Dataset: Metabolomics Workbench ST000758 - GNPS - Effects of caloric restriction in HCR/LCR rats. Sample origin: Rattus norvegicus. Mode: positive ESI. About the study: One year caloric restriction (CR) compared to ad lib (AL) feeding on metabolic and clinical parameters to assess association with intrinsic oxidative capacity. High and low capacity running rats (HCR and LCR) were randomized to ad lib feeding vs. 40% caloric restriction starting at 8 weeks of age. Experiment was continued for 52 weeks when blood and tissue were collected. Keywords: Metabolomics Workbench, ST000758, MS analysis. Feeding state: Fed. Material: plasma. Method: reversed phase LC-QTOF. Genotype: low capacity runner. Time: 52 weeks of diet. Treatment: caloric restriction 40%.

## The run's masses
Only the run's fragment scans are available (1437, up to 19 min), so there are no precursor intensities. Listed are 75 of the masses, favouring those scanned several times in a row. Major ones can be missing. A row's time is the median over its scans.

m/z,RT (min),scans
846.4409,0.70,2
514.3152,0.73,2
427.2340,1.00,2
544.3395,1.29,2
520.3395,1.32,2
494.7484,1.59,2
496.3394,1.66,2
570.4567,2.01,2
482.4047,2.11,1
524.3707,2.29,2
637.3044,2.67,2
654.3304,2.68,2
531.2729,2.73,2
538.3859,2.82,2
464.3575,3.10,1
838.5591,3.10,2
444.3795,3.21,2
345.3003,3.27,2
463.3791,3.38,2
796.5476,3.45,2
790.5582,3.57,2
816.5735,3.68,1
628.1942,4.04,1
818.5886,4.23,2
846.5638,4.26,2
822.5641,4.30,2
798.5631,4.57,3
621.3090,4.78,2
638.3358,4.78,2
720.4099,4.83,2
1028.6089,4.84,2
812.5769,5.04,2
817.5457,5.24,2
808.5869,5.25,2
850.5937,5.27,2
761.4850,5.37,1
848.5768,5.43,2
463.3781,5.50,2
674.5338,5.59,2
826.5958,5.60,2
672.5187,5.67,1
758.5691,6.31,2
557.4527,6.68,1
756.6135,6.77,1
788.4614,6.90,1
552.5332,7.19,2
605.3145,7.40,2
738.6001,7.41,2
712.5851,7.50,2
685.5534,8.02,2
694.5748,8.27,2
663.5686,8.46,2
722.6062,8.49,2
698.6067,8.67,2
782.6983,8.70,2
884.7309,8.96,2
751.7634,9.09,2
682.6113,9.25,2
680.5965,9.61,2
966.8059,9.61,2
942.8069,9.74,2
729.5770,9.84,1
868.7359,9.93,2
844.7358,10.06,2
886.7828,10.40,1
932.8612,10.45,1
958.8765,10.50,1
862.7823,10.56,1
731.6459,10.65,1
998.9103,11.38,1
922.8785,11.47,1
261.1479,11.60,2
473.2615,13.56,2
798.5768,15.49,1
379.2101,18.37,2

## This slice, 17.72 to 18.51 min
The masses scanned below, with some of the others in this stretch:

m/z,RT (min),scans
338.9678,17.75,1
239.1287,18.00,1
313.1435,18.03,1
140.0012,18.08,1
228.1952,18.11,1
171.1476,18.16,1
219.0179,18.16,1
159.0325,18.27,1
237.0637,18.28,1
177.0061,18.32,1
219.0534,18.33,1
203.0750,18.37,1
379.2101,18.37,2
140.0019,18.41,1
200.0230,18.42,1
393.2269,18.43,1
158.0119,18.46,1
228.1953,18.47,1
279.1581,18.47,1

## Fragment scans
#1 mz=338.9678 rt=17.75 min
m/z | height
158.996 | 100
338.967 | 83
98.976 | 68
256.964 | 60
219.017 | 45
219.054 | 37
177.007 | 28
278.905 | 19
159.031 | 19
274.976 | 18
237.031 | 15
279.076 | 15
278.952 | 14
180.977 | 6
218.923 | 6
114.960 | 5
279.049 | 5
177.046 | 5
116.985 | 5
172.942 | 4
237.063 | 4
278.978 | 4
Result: Reads as inorganic or metal-containing ion.

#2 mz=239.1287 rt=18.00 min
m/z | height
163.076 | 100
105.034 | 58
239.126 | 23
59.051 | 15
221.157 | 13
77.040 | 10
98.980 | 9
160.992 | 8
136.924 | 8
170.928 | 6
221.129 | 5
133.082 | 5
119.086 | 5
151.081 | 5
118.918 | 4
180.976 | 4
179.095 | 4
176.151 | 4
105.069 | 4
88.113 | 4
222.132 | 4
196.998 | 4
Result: Ion formula probably C13H19O4+.
Candidates for C13H18O4 [M+H]+, with the chance of each: 1-(2-hydroxypropoxy)propan-2-yl benzoate, CC(O)COCC(C)OC(=O)c1ccccc1: 15%; 1-(1-hydroxypropan-2-yloxy)propan-2-yl benzoate, CC(CO)OCC(C)OC(=O)c1ccccc1: 6%; none of these: 79%
Annotated peaks: 105.034 C7H5O+; 119.086 C9H11+; 163.076 C10H11O2+ (loss of C3H8O2); 239.126 precursor

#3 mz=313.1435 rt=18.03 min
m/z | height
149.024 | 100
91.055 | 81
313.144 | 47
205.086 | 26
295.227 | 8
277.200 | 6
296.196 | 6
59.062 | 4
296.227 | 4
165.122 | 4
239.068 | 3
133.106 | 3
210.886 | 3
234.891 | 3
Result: Likely Benzyl butyl phthalate, CCCCOC(=O)c1ccccc1C(=O)OCc1ccccc1 or a close isomer (C19H20O4, [M+H]+). A better scan would help confirm this.
Annotated peaks: 91.055 C7H7+; 149.024 C8H5O3+; 205.086 C12H13O3+; 313.144 precursor

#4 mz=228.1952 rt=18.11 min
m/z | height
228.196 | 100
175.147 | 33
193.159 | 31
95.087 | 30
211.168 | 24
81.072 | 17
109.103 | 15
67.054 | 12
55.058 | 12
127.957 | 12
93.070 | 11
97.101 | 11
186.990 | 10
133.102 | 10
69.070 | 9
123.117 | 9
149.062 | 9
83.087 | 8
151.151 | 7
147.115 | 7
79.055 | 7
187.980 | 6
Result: Composition C13H26NO2+; not identified further. A better scan would help confirm this.

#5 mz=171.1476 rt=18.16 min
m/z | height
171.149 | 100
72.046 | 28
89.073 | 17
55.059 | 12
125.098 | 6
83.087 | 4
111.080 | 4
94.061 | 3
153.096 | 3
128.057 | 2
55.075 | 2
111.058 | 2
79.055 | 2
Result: Ion formula probably C9H19N2O+. A better scan would help confirm this.

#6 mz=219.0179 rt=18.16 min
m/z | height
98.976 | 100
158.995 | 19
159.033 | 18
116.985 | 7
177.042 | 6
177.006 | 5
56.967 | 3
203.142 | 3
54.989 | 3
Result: Reads as metal adduct ion.

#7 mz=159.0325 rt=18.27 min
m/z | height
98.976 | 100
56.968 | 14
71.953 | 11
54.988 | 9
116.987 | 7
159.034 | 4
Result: Reads as inorganic or metal-containing ion.

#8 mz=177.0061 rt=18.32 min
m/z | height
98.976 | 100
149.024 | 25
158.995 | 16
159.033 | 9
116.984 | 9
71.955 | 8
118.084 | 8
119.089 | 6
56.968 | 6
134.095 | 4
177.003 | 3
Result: Reads as metal adduct ion.

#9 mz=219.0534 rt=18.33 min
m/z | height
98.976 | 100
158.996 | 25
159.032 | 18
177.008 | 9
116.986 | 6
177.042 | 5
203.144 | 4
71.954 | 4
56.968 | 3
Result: Reads as metal adduct ion.

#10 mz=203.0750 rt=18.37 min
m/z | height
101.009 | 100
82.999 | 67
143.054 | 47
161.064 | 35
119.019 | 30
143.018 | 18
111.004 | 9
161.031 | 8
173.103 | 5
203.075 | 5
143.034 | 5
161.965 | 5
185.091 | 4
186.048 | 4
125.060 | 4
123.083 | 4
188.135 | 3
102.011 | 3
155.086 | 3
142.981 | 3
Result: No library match. No confident formula. Mass differences fit C2H2O to 161.064, C2H4O2 to 143.054.

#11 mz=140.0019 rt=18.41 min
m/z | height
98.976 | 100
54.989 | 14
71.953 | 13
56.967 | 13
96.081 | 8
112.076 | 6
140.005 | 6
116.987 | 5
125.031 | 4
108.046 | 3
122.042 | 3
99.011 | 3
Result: Reads as inorganic or metal-containing ion.

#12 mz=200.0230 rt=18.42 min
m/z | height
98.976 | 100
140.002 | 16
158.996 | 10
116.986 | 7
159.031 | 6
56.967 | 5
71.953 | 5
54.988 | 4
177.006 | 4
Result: Reads as calcium adduct ion (CaC6H10NO4+).

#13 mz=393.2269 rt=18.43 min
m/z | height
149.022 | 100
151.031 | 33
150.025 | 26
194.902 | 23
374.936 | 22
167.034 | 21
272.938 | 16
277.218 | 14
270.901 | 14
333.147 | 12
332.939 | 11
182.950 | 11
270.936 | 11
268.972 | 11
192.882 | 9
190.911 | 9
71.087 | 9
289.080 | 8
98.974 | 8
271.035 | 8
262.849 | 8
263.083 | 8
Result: Ion formula probably C22H33O6+.

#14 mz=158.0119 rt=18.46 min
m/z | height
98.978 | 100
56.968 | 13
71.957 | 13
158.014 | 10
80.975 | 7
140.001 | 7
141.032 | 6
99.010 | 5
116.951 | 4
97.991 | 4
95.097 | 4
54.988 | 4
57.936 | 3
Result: Reads as inorganic or metal-containing ion.

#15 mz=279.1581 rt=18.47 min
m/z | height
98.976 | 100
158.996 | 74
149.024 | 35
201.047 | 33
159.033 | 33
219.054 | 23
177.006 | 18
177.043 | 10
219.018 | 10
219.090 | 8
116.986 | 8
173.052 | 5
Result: Reads as calcium adduct ion (CaC10H27N2O4+).

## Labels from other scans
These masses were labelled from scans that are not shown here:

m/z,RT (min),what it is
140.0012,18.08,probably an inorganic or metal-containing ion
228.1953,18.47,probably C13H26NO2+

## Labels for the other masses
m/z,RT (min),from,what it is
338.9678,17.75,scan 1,probably an inorganic or metal-containing ion
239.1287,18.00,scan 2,tentatively C13H19O4+
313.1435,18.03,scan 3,"likely Benzyl butyl phthalate or an isomer, C19H20O4 [M+H]+, usually a lab contaminant"
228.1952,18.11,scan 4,probably C13H26NO2+
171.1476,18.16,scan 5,tentatively C9H19N2O+
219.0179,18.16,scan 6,probably a metal adduct ion
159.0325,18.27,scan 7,probably an inorganic or metal-containing ion
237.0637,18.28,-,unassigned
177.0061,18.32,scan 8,probably a metal adduct ion
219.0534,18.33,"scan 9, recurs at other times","probably a metal adduct ion (perhaps background, or a peak's tail)"
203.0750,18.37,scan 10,unassigned
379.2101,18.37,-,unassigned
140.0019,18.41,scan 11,probably an inorganic or metal-containing ion
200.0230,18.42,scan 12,probably a calcium adduct ion
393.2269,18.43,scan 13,tentatively C22H33O6+
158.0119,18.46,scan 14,probably an inorganic or metal-containing ion
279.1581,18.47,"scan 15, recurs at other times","probably a calcium adduct ion (perhaps background, or a peak's tail)"